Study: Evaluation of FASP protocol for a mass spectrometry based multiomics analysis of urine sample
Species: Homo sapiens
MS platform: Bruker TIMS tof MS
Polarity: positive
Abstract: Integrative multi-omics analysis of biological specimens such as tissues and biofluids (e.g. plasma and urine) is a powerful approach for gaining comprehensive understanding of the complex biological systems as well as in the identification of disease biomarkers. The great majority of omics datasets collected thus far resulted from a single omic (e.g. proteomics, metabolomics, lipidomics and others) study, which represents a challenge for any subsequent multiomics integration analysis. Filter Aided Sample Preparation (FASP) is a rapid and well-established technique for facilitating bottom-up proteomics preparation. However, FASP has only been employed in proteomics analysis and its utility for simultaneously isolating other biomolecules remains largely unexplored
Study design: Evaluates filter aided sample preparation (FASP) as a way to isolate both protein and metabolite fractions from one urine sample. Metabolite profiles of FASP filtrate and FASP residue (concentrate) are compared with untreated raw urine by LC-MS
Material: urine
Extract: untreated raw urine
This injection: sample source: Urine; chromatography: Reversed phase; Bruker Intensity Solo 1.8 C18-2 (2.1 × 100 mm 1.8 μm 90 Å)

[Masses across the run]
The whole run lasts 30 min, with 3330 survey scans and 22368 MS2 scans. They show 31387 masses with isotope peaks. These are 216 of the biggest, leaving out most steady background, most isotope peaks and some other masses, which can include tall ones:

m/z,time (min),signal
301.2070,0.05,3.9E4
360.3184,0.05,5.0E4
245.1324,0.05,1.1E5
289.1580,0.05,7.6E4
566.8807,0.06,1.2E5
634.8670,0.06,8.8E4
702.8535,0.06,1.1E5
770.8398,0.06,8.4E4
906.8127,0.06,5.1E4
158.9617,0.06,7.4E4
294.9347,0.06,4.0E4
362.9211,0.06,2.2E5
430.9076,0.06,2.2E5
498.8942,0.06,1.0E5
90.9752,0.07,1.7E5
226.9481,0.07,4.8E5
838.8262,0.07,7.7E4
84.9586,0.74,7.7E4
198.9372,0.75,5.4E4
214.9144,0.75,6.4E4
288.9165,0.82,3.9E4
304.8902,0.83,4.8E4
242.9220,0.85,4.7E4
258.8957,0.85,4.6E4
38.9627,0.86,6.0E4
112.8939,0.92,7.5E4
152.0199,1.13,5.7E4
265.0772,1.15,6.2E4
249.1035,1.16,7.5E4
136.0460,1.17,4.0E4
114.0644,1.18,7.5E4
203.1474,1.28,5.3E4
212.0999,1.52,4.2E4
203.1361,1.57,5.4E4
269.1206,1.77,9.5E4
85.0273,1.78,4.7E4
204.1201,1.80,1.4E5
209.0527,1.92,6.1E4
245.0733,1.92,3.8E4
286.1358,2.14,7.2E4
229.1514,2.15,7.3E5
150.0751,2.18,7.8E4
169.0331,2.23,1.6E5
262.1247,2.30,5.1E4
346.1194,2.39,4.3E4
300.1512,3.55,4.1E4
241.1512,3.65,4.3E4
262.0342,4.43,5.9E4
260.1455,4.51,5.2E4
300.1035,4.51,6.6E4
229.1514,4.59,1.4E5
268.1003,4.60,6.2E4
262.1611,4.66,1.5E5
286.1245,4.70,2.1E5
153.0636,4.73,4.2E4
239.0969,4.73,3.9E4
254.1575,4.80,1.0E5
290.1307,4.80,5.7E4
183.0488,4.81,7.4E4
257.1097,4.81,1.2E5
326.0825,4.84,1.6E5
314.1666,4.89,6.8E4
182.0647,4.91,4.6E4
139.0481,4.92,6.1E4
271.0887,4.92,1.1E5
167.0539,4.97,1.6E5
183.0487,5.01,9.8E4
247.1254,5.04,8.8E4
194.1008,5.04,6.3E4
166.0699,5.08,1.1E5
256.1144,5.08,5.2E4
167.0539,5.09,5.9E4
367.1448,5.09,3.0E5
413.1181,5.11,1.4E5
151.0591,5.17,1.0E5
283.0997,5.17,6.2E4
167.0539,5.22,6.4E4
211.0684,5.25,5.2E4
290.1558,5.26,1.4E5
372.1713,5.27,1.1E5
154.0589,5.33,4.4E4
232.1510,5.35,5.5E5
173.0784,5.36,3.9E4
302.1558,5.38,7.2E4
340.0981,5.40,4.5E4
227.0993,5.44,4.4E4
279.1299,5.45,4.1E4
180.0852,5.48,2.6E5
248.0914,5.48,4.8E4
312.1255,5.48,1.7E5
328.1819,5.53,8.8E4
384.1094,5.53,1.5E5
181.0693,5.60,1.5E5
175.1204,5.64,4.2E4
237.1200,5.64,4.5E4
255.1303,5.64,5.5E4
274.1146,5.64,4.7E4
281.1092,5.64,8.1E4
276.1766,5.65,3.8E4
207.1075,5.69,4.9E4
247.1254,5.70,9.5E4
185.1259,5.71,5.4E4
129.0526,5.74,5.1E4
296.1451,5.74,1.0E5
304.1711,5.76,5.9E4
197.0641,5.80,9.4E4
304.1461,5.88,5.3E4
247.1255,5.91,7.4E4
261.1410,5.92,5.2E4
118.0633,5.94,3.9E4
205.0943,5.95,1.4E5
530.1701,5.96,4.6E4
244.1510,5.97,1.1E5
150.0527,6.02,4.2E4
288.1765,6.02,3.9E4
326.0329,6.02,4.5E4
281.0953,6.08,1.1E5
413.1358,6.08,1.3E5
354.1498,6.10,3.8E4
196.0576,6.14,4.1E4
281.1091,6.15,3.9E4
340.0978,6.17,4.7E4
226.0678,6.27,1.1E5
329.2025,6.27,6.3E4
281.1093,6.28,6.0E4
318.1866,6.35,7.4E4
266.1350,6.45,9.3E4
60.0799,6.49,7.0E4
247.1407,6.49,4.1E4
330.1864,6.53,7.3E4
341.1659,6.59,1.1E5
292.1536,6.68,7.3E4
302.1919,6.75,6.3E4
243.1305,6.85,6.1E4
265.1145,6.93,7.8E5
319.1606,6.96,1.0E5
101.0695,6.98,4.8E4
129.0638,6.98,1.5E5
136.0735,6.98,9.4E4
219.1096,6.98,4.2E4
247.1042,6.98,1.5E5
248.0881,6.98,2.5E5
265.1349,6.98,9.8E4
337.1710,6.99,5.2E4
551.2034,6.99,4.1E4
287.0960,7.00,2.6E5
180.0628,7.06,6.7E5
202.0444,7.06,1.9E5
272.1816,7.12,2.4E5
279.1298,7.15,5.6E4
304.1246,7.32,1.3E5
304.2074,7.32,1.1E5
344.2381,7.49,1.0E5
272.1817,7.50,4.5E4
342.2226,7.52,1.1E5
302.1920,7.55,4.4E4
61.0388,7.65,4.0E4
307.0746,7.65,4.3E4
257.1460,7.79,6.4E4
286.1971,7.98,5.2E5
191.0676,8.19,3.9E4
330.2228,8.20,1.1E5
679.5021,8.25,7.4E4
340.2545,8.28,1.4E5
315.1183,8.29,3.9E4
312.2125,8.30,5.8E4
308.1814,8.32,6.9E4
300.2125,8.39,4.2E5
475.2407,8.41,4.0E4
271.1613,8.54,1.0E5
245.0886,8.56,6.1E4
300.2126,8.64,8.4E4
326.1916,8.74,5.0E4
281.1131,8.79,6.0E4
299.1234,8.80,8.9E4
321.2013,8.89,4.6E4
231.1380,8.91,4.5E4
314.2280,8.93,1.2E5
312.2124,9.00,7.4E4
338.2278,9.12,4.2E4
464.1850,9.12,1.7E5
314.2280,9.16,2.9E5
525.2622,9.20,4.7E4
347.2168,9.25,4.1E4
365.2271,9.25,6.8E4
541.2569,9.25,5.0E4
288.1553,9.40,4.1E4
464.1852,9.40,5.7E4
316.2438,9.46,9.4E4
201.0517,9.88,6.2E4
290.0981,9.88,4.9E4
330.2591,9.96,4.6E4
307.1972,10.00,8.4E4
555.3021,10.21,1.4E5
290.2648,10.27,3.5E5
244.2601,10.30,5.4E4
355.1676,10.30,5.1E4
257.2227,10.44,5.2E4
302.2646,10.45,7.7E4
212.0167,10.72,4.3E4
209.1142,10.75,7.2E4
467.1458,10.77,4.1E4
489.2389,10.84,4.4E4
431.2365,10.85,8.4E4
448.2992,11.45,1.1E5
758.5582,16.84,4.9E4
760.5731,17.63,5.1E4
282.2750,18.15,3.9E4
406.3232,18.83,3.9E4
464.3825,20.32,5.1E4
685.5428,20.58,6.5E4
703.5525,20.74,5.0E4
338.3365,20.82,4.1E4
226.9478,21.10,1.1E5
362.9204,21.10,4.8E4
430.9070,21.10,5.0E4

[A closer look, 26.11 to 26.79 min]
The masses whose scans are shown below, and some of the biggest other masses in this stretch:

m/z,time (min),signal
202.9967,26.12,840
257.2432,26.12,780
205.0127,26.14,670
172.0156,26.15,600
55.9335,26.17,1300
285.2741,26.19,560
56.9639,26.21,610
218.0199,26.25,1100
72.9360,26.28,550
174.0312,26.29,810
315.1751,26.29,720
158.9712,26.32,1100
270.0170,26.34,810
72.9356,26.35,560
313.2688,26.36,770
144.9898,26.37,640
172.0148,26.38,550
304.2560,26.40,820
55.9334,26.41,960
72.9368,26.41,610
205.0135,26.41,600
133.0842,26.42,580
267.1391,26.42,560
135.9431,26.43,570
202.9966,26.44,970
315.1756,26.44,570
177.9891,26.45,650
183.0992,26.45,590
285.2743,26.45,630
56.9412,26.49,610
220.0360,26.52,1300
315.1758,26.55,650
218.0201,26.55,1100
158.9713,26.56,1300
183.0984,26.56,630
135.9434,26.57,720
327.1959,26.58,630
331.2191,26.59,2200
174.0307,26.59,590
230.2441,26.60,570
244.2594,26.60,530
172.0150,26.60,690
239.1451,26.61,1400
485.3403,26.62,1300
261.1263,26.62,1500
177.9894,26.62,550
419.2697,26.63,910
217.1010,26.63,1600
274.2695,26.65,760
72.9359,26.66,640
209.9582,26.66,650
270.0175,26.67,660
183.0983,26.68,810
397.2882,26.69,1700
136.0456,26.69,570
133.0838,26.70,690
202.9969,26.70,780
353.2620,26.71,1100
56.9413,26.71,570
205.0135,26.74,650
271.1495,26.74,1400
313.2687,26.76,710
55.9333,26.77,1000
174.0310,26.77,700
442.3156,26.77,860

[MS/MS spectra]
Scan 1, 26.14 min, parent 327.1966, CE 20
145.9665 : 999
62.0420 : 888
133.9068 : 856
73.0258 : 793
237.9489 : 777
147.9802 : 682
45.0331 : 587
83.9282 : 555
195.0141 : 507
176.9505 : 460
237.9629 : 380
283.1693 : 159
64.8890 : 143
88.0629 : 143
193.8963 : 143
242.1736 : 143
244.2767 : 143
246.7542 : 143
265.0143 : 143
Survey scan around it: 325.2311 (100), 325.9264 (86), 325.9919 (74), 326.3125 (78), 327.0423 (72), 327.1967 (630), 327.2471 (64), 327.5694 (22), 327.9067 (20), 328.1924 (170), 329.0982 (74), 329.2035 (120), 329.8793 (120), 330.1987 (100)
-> Tentative composition C14H31O8+. This scan alone may not settle the call. Much of the strong signal is not assigned to this ion.

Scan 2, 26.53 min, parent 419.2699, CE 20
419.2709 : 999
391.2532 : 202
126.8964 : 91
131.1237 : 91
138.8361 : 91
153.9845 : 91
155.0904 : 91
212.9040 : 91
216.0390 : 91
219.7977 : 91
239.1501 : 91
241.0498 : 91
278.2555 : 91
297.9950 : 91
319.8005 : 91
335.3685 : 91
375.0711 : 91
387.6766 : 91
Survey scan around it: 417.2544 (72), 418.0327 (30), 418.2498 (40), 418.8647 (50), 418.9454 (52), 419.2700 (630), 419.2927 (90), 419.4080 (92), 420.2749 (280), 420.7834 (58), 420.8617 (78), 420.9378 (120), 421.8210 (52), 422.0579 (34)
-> Tentative composition C23H40NaO5+. Another ion of the same compound would help confirm this.

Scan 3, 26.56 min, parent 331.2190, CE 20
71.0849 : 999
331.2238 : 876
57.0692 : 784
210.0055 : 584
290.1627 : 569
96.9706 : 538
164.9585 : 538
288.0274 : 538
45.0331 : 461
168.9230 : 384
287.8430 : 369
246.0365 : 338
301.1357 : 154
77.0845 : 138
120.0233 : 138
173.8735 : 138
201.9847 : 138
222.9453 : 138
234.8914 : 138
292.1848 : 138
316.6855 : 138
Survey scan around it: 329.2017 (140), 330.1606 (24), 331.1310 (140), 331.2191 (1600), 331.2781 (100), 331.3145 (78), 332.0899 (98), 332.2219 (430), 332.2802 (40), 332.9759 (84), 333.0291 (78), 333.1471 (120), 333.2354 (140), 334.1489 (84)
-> By mass alone: 71.0849 C5H11+, 57.0692 C4H9+, 45.0331 C2H5O+.

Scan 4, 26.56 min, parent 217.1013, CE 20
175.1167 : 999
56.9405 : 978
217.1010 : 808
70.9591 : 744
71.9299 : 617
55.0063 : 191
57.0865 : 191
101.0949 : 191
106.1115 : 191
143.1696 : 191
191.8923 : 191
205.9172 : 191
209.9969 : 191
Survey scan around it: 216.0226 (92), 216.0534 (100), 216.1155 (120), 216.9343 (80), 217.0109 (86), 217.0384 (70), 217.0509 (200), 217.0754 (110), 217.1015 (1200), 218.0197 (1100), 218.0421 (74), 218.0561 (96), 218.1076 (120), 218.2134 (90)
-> Reads as inorganic or metal-containing ion. This scan alone may not settle the call.

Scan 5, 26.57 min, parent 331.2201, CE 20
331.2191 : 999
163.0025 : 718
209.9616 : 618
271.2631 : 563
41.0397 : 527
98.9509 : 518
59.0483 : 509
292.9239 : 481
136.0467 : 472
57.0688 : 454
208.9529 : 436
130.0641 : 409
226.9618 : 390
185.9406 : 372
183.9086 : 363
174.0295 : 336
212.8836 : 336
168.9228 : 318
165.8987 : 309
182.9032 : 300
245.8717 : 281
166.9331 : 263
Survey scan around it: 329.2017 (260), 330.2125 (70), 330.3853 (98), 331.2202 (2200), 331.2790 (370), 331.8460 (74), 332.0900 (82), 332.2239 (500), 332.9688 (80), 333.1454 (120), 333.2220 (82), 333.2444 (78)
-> By mass alone: 59.0483 C3H7O+, 57.0688 C4H9+, 41.0397 C3H5+.

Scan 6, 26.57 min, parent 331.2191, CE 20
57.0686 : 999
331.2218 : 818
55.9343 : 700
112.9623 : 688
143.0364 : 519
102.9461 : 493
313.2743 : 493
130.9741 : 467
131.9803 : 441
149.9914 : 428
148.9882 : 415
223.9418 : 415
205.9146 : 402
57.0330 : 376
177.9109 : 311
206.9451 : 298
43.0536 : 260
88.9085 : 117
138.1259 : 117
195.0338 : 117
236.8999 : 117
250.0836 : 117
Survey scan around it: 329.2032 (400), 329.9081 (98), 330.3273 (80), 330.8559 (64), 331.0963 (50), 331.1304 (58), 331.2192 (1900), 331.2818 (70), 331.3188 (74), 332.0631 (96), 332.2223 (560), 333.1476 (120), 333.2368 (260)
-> By mass alone: 57.0686 C4H9+, 57.0330 C3H5O+, 43.0536 C3H7+.

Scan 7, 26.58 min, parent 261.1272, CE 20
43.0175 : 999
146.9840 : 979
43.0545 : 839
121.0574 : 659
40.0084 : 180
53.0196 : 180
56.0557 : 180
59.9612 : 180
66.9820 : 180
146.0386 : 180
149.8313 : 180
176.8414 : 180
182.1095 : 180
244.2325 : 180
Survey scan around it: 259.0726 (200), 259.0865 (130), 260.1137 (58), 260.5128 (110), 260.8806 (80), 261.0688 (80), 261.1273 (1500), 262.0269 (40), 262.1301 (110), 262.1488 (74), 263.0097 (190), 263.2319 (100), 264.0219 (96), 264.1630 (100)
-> Tentative composition C10H22NaO6+. Another ion of the same compound would help confirm this. Much of the strong signal is not assigned to this ion.

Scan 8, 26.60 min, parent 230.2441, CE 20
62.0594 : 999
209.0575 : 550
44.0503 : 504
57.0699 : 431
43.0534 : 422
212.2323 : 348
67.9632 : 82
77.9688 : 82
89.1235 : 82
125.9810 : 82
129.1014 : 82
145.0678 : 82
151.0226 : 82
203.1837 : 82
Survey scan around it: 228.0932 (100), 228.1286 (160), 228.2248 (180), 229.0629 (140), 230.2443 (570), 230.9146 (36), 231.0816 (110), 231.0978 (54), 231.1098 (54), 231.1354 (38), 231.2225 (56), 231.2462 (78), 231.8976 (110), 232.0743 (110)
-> Precursor loses H2O to 212.2323.

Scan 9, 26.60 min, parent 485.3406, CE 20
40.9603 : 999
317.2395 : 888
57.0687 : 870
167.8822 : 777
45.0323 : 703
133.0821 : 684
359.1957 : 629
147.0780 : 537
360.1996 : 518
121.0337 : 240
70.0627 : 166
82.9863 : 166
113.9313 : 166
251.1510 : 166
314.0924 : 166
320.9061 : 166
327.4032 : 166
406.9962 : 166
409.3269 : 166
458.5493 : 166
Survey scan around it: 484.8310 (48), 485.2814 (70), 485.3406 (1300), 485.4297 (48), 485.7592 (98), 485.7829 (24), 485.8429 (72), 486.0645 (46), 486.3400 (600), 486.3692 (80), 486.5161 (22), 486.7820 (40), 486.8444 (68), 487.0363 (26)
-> By mass alone: 57.0687 C4H9+, 45.0323 C2H5O+.

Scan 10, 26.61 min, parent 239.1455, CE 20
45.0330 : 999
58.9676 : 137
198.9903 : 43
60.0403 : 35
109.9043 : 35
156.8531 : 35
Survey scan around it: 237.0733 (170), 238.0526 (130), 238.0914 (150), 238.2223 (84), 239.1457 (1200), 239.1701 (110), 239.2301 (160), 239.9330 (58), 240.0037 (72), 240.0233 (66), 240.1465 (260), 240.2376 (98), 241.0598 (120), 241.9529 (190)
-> C10H23O6+; most likely C10H22O6 as [M+H]+. No structure assigned. This scan alone may not settle the call.
Chance of each structure for C10H22O6 [M+H]+: pentaethylene glycol, OCCOCCOCCOCCOCCO, p=0.26; something else, p=0.74
Peaks: 45.0330 C2H5O+

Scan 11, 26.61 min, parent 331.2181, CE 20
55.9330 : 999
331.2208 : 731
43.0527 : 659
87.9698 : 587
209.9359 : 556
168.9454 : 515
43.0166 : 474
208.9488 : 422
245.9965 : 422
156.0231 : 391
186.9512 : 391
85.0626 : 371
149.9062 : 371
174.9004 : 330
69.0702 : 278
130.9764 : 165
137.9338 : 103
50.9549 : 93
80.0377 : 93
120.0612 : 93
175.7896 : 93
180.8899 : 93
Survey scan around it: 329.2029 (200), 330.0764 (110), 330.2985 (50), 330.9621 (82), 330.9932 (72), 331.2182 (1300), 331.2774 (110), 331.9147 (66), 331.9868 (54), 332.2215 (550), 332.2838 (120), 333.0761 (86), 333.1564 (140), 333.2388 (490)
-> By mass alone: 69.0702 C5H9+, 43.0527 C3H7+, 43.0166 C2H3O+.

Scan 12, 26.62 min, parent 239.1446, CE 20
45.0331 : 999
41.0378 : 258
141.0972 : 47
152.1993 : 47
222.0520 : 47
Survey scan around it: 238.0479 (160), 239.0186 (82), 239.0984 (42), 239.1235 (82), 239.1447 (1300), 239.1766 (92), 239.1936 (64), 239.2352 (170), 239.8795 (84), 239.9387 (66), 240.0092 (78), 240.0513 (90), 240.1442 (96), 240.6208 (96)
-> C10H23O6+; most likely C10H22O6 as [M+H]+. No structure assigned. Likely class: Organooxygen compounds. This scan alone may not settle the call.
Chance of each structure for C10H22O6 [M+H]+: pentaethylene glycol, OCCOCCOCCOCCOCCO, p=0.26; something else, p=0.74
Peaks: 41.0378 C3H5+; 45.0331 C2H5O+

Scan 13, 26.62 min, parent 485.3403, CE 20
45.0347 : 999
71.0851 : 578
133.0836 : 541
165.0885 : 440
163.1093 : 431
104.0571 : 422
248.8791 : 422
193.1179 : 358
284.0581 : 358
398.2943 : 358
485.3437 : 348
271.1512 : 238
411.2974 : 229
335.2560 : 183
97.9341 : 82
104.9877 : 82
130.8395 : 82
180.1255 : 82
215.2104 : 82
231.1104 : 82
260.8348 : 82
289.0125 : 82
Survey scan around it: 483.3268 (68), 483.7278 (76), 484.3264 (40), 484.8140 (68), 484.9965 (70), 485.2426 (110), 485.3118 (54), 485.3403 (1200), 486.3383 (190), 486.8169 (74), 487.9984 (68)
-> By mass alone: 71.0851 C5H11+, 45.0347 C2H5O+.

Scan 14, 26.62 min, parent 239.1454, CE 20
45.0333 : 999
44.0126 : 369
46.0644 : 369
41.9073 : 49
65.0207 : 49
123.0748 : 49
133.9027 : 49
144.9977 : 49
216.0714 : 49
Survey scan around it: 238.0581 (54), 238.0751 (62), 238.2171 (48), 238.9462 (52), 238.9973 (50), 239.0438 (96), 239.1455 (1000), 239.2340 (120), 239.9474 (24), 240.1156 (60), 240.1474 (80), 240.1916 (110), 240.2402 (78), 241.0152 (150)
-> C10H23O6+; most likely C10H22O6 as [M+H]+. No structure assigned. Likely class: Organooxygen compounds. This scan alone may not settle the call.
Chance of each structure for C10H22O6 [M+H]+: pentaethylene glycol, OCCOCCOCCOCCOCCO, p=0.26; something else, p=0.74
Peaks: 45.0333 C2H5O+

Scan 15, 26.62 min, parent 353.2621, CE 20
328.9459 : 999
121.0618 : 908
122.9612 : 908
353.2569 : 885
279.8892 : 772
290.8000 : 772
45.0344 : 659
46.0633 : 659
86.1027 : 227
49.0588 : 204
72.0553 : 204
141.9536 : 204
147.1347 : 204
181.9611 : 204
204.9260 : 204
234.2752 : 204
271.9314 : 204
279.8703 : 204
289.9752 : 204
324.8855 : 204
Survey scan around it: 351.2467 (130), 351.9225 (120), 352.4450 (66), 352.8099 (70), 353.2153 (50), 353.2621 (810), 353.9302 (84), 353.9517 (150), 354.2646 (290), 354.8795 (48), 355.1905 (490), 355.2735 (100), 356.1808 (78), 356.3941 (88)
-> By mass alone: 46.0633 C2H8N+, 45.0344 C2H5O+.

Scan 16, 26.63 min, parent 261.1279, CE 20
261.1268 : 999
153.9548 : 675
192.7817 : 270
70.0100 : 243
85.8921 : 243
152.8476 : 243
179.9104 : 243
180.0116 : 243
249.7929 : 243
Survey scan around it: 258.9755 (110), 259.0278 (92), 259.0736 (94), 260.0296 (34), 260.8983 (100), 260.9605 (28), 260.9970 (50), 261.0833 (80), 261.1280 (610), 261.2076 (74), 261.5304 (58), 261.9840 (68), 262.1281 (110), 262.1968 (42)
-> Tentative composition C10H22NaO6+. Another ion of the same compound would help confirm this. Much of the strong signal is not assigned to this ion.

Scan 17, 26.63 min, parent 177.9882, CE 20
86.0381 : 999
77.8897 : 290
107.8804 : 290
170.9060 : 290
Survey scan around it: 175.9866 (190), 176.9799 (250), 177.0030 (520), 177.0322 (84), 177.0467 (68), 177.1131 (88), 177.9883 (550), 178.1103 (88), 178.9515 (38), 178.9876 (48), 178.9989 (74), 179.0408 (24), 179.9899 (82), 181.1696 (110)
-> Reads as inorganic or metal-containing ion.

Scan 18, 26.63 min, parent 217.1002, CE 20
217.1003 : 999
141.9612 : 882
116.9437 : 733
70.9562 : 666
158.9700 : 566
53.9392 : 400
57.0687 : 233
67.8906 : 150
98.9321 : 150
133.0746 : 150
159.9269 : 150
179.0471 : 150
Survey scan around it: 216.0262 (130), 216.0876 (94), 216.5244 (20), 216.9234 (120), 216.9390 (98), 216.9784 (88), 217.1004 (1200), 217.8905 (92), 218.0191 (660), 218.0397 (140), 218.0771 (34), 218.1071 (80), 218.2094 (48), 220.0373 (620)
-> Reads as inorganic or metal-containing ion. This scan alone may not settle the call.

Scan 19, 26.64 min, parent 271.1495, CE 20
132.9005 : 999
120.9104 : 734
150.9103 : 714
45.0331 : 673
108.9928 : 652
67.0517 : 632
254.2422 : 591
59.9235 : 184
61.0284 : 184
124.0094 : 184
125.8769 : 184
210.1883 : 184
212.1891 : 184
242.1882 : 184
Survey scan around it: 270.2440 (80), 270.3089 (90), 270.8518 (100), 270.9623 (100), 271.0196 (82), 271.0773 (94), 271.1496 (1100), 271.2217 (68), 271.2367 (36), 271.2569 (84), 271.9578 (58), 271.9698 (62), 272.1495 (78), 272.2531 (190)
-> By mass alone: 61.0284 C2H5O2+, 45.0331 C2H5O+.

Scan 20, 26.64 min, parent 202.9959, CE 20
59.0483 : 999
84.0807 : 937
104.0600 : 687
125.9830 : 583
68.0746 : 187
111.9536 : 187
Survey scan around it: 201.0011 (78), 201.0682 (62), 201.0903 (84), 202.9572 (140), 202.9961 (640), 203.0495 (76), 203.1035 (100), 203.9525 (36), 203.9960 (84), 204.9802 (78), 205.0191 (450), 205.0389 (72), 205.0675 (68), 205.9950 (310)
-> Not annotated.

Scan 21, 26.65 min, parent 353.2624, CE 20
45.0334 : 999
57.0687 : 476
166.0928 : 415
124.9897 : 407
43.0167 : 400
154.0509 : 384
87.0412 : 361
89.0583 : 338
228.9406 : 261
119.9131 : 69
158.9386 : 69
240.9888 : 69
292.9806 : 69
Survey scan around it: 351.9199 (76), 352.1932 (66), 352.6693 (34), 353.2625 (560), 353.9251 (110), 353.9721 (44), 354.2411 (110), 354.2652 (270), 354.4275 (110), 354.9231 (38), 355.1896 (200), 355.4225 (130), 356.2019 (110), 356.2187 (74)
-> By mass alone: 89.0583 C4H9O2+, 57.0687 C4H9+, 45.0334 C2H5O+, 43.0167 C2H3O+. Often a marker: 89.0583 (polyethylene glycol unit); isomers are possible.

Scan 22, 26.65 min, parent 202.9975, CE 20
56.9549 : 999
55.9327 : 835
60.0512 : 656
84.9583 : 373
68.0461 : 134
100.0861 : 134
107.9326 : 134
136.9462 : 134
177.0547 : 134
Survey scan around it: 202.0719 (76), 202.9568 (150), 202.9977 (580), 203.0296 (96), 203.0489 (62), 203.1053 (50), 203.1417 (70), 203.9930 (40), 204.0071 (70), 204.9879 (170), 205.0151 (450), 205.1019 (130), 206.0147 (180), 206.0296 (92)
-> Reads as inorganic or metal-containing ion.

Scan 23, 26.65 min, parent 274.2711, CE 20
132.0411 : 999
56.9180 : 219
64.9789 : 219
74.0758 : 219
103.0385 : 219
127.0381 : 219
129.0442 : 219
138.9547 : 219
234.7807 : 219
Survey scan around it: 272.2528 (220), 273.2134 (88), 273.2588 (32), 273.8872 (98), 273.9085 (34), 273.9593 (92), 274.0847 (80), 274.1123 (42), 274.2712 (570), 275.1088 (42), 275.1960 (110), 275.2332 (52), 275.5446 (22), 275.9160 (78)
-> Tentative composition C16H36NO2+. Much of the strong signal is not assigned to this ion.

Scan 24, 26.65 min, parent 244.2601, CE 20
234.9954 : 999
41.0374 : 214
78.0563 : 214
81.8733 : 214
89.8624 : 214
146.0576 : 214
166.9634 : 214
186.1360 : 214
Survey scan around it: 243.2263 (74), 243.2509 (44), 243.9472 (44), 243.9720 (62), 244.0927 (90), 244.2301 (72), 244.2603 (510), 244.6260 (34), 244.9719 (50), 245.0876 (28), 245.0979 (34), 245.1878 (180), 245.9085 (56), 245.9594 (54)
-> By mass alone: 41.0374 C3H5+.

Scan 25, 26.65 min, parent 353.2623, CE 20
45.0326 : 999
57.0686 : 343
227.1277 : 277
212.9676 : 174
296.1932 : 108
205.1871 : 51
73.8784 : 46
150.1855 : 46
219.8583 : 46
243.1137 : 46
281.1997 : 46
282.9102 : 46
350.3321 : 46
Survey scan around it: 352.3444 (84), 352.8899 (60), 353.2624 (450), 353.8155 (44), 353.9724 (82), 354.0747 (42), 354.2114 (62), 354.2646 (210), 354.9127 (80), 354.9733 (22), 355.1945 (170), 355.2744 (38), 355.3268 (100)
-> By mass alone: 57.0686 C4H9+, 45.0326 C2H5O+. Formula candidates: C21H37O4+ 0.16.

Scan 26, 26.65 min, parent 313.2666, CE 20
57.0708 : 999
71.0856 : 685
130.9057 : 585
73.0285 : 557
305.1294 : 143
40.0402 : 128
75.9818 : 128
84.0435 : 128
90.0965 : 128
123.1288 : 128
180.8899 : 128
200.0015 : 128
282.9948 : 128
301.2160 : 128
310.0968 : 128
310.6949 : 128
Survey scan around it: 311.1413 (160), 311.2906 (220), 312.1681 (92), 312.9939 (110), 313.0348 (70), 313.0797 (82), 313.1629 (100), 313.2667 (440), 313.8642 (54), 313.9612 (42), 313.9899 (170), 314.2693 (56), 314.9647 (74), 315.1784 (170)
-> By mass alone: 73.0285 C3H5O2+, 71.0856 C5H11+, 57.0708 C4H9+. The spectrum may be mixed.

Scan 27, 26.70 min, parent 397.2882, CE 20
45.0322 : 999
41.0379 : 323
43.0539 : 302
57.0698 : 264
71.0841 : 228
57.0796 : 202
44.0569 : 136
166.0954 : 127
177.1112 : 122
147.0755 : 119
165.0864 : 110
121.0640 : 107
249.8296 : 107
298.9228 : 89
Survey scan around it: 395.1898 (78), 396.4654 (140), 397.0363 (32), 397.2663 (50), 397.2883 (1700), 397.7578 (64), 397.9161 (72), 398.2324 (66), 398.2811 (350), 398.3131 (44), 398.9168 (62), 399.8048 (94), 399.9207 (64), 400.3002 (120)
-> Tentative composition C23H41O5+. This scan alone may not settle the call.
Peaks: 41.0379 C3H5+; 43.0539 C3H7+; 45.0322 C2H5O+; 57.0698 C4H9+; 71.0841 C5H11+; 121.0640 C8H9O+

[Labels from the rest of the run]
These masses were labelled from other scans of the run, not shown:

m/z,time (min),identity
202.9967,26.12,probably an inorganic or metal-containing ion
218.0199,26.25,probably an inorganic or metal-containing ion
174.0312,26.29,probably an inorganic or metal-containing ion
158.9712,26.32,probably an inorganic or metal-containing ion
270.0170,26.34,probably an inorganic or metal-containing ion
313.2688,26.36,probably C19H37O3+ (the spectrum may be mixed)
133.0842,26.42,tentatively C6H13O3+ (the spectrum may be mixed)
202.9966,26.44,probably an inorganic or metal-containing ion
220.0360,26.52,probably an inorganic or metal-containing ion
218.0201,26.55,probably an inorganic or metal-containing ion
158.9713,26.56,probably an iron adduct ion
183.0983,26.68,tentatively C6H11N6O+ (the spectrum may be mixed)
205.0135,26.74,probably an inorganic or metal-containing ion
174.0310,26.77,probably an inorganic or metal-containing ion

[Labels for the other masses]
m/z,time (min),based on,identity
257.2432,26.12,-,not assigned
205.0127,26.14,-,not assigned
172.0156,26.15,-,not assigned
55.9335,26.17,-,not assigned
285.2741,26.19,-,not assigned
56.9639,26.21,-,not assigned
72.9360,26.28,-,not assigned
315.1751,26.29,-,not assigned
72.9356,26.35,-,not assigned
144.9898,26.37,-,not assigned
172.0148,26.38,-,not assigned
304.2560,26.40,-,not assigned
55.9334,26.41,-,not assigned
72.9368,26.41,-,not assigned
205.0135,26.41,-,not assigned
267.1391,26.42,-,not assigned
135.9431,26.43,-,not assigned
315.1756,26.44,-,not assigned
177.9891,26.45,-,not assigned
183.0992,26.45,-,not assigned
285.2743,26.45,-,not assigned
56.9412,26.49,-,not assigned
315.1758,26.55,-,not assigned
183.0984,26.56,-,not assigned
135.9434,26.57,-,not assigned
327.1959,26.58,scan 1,tentatively C14H31O8+ (the spectrum may be mixed)
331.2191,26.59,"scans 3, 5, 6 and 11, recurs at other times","not assigned (perhaps background, or a peak's tail)"
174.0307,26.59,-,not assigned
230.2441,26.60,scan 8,not assigned
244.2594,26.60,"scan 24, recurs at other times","not assigned (perhaps background, or a peak's tail)"
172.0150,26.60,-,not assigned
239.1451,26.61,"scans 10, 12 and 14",probably C10H22O6 [M+H]+
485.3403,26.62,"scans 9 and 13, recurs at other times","not assigned (perhaps background, or a peak's tail)"
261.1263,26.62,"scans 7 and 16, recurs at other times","tentatively C10H22NaO6+ (the spectrum may be mixed) (perhaps background, or a peak's tail)"
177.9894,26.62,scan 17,probably an inorganic or metal-containing ion
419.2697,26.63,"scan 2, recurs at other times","tentatively C23H40NaO5+ (perhaps background, or a peak's tail)"
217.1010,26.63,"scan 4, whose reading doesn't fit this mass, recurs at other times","not assigned (perhaps background, or a peak's tail)"
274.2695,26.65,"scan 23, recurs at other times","tentatively C16H36NO2+ (the spectrum may be mixed) (perhaps background, or a peak's tail)"
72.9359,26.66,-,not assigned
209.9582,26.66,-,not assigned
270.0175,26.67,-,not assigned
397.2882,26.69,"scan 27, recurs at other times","tentatively C23H41O5+ (perhaps background, or a peak's tail)"
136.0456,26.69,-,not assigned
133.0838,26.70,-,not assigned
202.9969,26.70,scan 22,probably an inorganic or metal-containing ion
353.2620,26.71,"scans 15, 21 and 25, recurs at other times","not assigned (perhaps background, or a peak's tail)"
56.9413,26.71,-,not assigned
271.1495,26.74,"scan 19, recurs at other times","not assigned (perhaps background, or a peak's tail)"
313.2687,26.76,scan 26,not assigned
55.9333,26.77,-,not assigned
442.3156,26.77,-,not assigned